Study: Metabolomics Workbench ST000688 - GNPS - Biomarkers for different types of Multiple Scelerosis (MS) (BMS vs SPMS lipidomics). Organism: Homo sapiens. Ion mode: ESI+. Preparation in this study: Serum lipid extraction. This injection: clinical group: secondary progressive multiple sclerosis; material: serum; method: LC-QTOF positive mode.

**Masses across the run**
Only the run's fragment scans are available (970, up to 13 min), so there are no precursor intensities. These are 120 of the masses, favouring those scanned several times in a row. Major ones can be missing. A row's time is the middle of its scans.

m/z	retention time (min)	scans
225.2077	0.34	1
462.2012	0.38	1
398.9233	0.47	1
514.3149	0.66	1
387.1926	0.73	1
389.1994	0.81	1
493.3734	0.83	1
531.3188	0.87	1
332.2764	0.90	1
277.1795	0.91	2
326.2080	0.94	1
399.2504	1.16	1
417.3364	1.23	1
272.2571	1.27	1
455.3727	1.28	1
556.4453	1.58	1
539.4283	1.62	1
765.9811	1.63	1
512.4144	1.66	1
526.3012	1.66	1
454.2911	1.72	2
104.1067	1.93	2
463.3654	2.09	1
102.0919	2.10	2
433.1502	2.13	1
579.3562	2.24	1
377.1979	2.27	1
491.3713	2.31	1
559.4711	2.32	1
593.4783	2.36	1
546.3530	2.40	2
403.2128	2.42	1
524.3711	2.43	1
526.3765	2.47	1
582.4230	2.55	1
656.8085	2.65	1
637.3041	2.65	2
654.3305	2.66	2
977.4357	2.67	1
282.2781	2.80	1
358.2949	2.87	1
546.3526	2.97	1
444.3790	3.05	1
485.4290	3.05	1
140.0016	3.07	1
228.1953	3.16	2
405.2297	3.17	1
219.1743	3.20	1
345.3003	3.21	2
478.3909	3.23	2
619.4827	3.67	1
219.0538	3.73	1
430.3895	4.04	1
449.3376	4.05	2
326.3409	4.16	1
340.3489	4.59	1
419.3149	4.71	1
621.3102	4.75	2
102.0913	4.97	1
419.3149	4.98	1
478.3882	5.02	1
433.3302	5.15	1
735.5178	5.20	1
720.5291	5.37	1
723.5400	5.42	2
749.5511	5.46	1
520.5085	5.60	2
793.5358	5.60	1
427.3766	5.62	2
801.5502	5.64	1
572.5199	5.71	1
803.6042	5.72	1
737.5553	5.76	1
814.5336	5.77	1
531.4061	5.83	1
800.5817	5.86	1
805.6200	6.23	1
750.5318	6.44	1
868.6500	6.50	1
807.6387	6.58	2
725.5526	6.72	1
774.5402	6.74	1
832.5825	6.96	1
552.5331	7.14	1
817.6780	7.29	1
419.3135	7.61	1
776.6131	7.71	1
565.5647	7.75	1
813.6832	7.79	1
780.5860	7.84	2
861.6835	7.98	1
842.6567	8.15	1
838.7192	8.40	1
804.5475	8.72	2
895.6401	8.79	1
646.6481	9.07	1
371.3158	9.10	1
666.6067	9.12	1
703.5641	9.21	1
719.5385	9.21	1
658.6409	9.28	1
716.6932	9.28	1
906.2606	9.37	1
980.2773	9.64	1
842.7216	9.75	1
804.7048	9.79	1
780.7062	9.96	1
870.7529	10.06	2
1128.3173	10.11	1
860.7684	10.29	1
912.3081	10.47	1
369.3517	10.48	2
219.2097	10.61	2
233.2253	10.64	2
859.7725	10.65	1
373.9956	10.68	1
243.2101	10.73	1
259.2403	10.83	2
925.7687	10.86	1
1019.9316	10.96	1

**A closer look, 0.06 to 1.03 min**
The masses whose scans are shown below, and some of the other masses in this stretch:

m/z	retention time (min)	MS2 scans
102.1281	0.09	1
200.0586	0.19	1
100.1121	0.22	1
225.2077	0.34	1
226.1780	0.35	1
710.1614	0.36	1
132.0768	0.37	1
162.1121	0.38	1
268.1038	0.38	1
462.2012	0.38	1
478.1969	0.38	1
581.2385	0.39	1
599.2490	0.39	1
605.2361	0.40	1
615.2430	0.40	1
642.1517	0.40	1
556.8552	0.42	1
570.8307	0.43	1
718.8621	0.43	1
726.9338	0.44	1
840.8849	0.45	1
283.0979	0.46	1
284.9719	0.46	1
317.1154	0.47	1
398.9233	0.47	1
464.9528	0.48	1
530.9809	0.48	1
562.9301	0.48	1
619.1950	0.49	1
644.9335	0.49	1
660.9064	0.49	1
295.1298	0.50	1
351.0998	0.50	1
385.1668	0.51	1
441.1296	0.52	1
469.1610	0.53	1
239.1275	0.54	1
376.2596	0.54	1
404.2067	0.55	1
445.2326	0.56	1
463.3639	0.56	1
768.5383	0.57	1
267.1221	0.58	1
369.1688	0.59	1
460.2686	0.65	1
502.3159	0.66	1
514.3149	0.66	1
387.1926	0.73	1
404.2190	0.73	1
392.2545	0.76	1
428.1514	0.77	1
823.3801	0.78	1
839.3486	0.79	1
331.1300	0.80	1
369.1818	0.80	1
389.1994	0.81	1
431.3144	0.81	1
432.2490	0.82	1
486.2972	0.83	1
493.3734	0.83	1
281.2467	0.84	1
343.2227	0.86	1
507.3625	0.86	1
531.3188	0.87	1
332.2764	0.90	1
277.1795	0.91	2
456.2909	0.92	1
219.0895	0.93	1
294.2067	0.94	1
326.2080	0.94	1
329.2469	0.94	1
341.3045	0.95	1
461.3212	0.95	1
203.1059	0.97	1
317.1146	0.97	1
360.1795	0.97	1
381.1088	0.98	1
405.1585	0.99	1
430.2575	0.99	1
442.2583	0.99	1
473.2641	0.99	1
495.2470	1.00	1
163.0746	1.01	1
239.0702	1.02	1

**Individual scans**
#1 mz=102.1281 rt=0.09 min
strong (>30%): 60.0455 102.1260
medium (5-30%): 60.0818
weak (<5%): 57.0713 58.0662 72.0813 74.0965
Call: Mass differences fit C3H6 to 60.0818. Small ions: 60.0818 C3H10N+, 58.0662 C3H8N+. Formula: undetermined. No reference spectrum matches.

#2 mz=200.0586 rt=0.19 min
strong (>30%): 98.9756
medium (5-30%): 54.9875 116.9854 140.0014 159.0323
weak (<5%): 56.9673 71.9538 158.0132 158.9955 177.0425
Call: Reads as calcium adduct ion (CaC7H14NO3+). (p = 0.58)

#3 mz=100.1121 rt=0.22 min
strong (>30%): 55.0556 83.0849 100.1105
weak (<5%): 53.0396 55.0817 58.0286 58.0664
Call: Mass differences fit NH3 to 83.0849, C2H7N to 55.0556. The ion is C6H14N+.

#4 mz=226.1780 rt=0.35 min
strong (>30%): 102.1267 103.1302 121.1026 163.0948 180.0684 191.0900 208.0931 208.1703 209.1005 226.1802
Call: Ion formula probably C13H24NO2+. A better scan would help confirm this. Some main peaks are unassigned, so the spectrum may be mixed.

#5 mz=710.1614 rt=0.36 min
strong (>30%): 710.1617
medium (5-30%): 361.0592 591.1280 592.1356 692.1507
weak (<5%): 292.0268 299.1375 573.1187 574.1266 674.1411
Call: Mass differences fit H2O to 692.1507, 2 H2O to 674.1411. Ranked ion formulas (unconfirmed): C23H36NO24+ 0.59. The first would be C23H35NO24 as [M+H]+. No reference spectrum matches.

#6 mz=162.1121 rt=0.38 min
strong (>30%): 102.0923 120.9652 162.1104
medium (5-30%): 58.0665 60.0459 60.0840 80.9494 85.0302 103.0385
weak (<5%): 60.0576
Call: Mass differences fit C3H9N to 103.0385, C2H4O2 to 102.0923. Small ions: 103.0385 C4H7O3+, 102.0923 C5H12NO+. Formula: undetermined. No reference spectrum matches.

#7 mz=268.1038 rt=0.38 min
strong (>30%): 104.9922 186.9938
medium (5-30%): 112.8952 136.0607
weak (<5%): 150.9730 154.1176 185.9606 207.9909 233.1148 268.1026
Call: Ion formula probably C10H14N5O4+. This spectrum alone may not be enough to confirm it. Some main peaks are unassigned, so the spectrum may be mixed.

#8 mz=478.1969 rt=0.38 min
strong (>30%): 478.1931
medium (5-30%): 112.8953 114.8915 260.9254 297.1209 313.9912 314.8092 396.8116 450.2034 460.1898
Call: Mass differences fit CO to 450.2034. Ion formula probably C26H28N3O6+.

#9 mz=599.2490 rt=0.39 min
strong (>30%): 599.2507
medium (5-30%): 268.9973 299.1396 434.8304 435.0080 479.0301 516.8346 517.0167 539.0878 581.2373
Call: Mass differences fit H2O to 581.2373. Ion formula probably C33H35N4O7+.

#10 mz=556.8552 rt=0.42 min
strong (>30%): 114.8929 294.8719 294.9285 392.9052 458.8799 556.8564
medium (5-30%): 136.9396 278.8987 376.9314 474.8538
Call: Reads as inorganic or metal-containing ion. (p = 0.80)

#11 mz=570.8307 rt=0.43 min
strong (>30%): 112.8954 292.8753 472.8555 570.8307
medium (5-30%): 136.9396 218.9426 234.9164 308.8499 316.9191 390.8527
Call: Reads as inorganic or metal-containing ion. (p = 0.80)

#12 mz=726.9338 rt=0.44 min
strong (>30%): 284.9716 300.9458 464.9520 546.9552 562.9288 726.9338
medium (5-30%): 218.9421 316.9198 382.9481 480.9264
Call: Reads as salt cluster ion (C14H24O18PNa6K2+). (p = 0.91)

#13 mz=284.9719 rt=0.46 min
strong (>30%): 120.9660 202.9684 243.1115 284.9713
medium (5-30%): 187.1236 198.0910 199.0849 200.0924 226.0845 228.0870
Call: Reads as salt cluster ion (C6H9O6Na3K+). (p = 0.97)

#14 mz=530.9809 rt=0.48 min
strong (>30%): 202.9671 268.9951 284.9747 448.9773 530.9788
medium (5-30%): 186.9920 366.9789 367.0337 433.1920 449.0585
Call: Reads as inorganic or metal-containing ion. (p = 0.80)

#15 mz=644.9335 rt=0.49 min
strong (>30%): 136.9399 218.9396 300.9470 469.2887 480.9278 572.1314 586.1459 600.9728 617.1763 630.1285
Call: Reads as inorganic or metal-containing ion. A better scan would help confirm this. (p = 0.66)

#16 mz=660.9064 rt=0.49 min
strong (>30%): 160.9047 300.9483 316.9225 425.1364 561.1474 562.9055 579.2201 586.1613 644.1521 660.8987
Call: Reads as inorganic or metal-containing ion. A better scan would help confirm this. (p = 0.78)

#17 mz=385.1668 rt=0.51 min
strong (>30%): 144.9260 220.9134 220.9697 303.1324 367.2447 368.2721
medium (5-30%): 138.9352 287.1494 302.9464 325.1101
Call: Formula: undetermined. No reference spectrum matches.

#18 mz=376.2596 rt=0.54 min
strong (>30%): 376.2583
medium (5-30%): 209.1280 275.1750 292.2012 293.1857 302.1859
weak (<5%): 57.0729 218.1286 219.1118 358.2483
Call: Mass differences fit H2O to 358.2483. [M+H]+ of C21H33N3O3; best candidate, uncertain: CC(C)(C)C(=O)Nc1cc(NC(=O)C(C)(C)C)cc(NC(=O)C(C)(C)C)c1. (p = 0.70). Likely class: Benzene and substituted derivatives.
Structure candidates for C21H33N3O3 [M+H]+, most likely first: CC(C)(C)C(=O)Nc1cc(NC(=O)C(C)(C)C)cc(NC(=O)C(C)(C)C)c1, p=0.70; none of these, p=0.30

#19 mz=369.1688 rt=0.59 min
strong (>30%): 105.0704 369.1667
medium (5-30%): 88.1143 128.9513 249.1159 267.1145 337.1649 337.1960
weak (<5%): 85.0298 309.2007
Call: Ion formula probably C22H25O5+. This ion alone may not settle the call.

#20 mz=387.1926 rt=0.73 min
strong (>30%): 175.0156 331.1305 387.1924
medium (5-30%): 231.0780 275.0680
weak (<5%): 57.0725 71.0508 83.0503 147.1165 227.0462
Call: Mass differences fit C4H8 to 331.1305. Ion formula probably C21H27N2O5+. (p = 0.75)

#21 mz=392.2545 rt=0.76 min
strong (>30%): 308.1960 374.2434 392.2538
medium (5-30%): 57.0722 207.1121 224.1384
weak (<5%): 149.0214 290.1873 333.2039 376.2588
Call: Mass differences fit H2O to 374.2434. C21H34N3O4+; most likely C21H33N3O4 as [M+H]+. No structure assigned. (p = 0.74).
Structure candidates for C21H33N3O4 [M+H]+, most likely first: CC(C)(C)C(=O)Nc1cc(NC(=O)C(C)(C)C)c(O)c(NC(=O)C(C)(C)C)c1 (in silico), p=0.19; none of these, p=0.81

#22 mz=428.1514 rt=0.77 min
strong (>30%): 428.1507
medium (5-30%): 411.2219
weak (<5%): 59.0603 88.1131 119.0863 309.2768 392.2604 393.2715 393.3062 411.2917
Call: Small ions: 119.0863 C9H11+, 88.1131 C5H14N+, 59.0603 C2H7N2+. Formula: undetermined. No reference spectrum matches.

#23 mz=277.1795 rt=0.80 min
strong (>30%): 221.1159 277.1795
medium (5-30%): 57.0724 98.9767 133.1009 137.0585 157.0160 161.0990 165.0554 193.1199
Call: Ion formula probably C17H25O3+. A better scan would help confirm this. (p = 0.78)

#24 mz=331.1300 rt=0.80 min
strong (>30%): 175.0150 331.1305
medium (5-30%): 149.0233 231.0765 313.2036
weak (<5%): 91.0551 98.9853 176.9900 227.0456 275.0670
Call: Small ions: 91.0551 C7H7+. Ranked ion formulas (unconfirmed): C15H24O6P+ 0.49. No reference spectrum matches.

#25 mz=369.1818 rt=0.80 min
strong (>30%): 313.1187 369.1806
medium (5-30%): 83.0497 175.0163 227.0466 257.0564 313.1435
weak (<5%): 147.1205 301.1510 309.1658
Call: Mass differences fit C4H8 to 313.1187. Ion formula probably C21H25N2O4+. (p = 0.73)

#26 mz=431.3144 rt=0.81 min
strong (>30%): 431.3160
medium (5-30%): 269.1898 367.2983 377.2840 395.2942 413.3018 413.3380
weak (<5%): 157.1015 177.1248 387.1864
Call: Mass differences fit 2 H2O to 395.2942, 3 H2O to 377.2840, CH2O2 + H2O to 367.2983. [M+H]+ of C27H42O4; best candidate, uncertain: CC(CCCC(C)C1CCC2C3C(O)CC4=CC(=O)CCC4(C)C3CCC12C)C(=O)O. (p = 0.65). Likely class: Steroids and steroid derivatives.
Structure candidates for C27H42O4 [M+H]+, most likely first: CC(CCCC(C)C1CCC2C3C(O)CC4=CC(=O)CCC4(C)C3CCC12C)C(=O)O, p=0.65; CC(CCCC(C)C1CCC2C3CCC4CC(=O)C=C(O)C4(C)C3CCC12C)C(=O)O, p=0.03; none of these, p=0.32

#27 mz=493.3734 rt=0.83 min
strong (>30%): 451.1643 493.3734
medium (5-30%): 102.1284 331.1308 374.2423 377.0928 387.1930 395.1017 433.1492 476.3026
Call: Small ions: 102.1284 C6H16N+. Formula: undetermined. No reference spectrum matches.

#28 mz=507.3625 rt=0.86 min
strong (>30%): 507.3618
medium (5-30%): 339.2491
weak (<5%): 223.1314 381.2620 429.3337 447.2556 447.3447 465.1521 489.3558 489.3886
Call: Ranked ion formulas (unconfirmed): C25H51N2O8+ 0.57. The first would be C25H50N2O8 as [M+H]+. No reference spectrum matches.

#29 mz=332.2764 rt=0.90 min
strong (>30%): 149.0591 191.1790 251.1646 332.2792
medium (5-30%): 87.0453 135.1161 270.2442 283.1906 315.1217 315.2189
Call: Reads as siloxane background ion. A better scan would help confirm this. (p = 0.93)

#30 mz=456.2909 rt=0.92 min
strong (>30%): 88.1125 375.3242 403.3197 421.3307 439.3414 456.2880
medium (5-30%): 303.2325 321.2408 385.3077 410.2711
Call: Small ions: 88.1125 C5H14N+. Formula: undetermined. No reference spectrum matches.

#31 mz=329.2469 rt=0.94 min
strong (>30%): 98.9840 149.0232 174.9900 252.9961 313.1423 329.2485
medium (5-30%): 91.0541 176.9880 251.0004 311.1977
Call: Ion formula probably C22H33O2+.

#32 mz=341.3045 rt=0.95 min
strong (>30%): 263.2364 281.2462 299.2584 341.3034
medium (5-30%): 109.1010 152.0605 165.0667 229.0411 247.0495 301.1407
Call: Mass differences fit C3H6 to 299.2584. Ion formula probably C21H41O3+. This spectrum alone may not be enough to confirm it. (p = 0.57)

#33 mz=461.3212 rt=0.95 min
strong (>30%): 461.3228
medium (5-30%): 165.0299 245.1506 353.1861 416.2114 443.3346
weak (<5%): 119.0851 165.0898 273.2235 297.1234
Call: Small ions: 119.0851 C9H11+. Formula: undetermined. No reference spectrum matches.

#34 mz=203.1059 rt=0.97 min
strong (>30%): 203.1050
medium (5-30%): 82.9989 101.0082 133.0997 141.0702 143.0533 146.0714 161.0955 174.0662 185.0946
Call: Mass differences fit H2O to 185.0946, C2H2O to 161.0955. The ion is C13H15O2+. A better scan would help confirm this.

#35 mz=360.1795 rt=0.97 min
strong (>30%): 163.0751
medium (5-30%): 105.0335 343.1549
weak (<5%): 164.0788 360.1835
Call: Mass differences fit NH3 to 343.1549. [M+NH4]+ of C20H22O5; best candidate, uncertain: Di(propylene glycol) dibenzoate, CC(COCC(C)OC(=O)c1ccccc1)OC(=O)c1ccccc1. (p = 0.62). Likely class: Benzene and substituted derivatives.
Structure candidates for C20H22O5 [M+NH4]+, most likely first: Di(propylene glycol) dibenzoate, CC(COCC(C)OC(=O)c1ccccc1)OC(=O)c1ccccc1, p=0.62; 2-(2-benzoyloxypropoxy)propyl benzoate, CC(COC(=O)c1ccccc1)OCC(C)OC(=O)c1ccccc1, p=0.14; 2-(1-benzoyloxypropan-2-yloxy)propyl benzoate, CC(COC(=O)c1ccccc1)OC(C)COC(=O)c1ccccc1, p=0.06; 3-(3-benzoyloxypropoxy)propyl benzoate, O=C(OCCCOCCCOC(=O)c1ccccc1)c1ccccc1, p=0.04; none of these, p=0.14

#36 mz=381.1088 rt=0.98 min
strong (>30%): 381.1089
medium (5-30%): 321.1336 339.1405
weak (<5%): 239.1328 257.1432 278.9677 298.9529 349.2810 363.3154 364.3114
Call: Comes out with scan 35, and together they fit one molecule, C20H22O5, as [M+NH4]+ there and [M+K]+ here. So this ion is probably C20H22KO5+.

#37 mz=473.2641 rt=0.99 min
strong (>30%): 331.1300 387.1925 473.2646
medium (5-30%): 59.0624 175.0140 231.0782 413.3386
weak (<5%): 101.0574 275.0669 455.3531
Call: Ion formula probably C22H43NaO7P+. This ion alone may not settle the call.

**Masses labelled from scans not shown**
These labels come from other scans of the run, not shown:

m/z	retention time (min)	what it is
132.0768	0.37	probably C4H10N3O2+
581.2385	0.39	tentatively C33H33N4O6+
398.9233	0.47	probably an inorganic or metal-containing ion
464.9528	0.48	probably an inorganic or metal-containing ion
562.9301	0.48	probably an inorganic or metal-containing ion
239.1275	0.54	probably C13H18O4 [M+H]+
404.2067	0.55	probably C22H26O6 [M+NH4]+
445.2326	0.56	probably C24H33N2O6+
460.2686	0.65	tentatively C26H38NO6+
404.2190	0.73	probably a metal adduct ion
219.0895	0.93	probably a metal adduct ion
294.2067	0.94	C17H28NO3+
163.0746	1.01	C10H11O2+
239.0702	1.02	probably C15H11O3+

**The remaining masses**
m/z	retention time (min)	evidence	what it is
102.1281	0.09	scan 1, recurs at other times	unassigned (perhaps background, or a peak's tail)
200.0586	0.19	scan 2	probably a calcium adduct ion
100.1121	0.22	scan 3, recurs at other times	probably C6H14N+ (perhaps background, or a peak's tail)
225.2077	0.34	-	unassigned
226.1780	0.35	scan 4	tentatively C13H24NO2+ (the spectrum may be mixed)
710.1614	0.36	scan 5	unassigned
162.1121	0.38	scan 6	unassigned
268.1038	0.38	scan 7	tentatively C10H14N5O4+ (the spectrum may be mixed)
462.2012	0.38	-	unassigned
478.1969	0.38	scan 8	tentatively C26H28N3O6+
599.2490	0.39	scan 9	tentatively C33H35N4O7+
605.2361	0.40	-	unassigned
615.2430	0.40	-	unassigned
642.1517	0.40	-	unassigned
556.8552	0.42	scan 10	probably an inorganic or metal-containing ion
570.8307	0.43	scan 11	probably an inorganic or metal-containing ion
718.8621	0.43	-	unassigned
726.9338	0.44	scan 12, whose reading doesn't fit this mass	unassigned
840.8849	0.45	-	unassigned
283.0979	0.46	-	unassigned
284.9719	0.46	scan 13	probably a salt cluster ion
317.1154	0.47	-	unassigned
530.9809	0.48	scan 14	probably an inorganic or metal-containing ion
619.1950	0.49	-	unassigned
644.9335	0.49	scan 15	probably an inorganic or metal-containing ion
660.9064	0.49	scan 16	probably an inorganic or metal-containing ion
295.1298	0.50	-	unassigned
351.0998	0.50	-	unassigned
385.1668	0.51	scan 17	unassigned
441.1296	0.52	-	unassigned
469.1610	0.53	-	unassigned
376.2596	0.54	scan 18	tentatively CC(C)(C)C(=O)Nc1cc(NC(=O)C(C)(C)C)cc(NC(=O)C(C)(C)C)c1, C21H33N3O3 [M+H]+, usually a lab contaminant
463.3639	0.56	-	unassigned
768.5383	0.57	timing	probably [2M+NH4]+ of the molecule that gives 376.2596 (C21H33N3O3), usually a lab contaminant
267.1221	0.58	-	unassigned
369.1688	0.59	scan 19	tentatively C22H25O5+
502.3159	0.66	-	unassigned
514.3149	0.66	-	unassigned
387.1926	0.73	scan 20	tentatively C21H27N2O5+
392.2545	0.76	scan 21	probably C21H33N3O4 [M+H]+
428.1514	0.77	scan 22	unassigned
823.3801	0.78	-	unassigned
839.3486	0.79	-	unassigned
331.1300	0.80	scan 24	unassigned
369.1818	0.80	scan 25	tentatively C21H25N2O4+
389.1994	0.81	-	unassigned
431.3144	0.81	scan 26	tentatively CC(CCCC(C)C1CCC2C3C(O)CC4=CC(=O)CCC4(C)C3CCC12C)C(=O)O, C27H42O4 [M+H]+
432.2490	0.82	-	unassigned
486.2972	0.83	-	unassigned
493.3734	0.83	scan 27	unassigned
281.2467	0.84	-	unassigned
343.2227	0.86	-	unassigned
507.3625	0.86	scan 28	unassigned
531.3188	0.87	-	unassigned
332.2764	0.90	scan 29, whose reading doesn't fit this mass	unassigned
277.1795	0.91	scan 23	tentatively C17H25O3+
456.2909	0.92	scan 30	unassigned
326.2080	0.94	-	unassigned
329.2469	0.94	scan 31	tentatively C22H33O2+
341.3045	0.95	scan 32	tentatively C21H41O3+
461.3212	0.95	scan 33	unassigned
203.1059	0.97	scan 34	probably C13H15O2+
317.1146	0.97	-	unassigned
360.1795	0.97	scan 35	tentatively Di(propylene glycol) dibenzoate, C20H22O5 [M+NH4]+, usually a lab contaminant
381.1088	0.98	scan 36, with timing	probably [M+K]+ of the molecule that gives 360.1795 (tentatively Di(propylene glycol) dibenzoate), usually a lab contaminant
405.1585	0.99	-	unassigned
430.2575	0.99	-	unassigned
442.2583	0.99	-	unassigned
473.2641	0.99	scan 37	tentatively C22H43NaO7P+
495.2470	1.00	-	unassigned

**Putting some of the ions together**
- At 0.54 min, 2 masses probably come from one molecule, tentatively CC(C)(C)C(=O)Nc1cc(NC(=O)C(C)(C)C)cc(NC(=O)C(C)(C)C)c1 (C21H33N3O3), usually a lab contaminant: 376.2596 [M+H]+ and 768.5383 [2M+NH4]+.
- At 0.97 min, 2 masses probably come from one molecule, tentatively Di(propylene glycol) dibenzoate (C20H22O5), usually a lab contaminant: 360.1795 [M+NH4]+ and 381.1088 [M+K]+.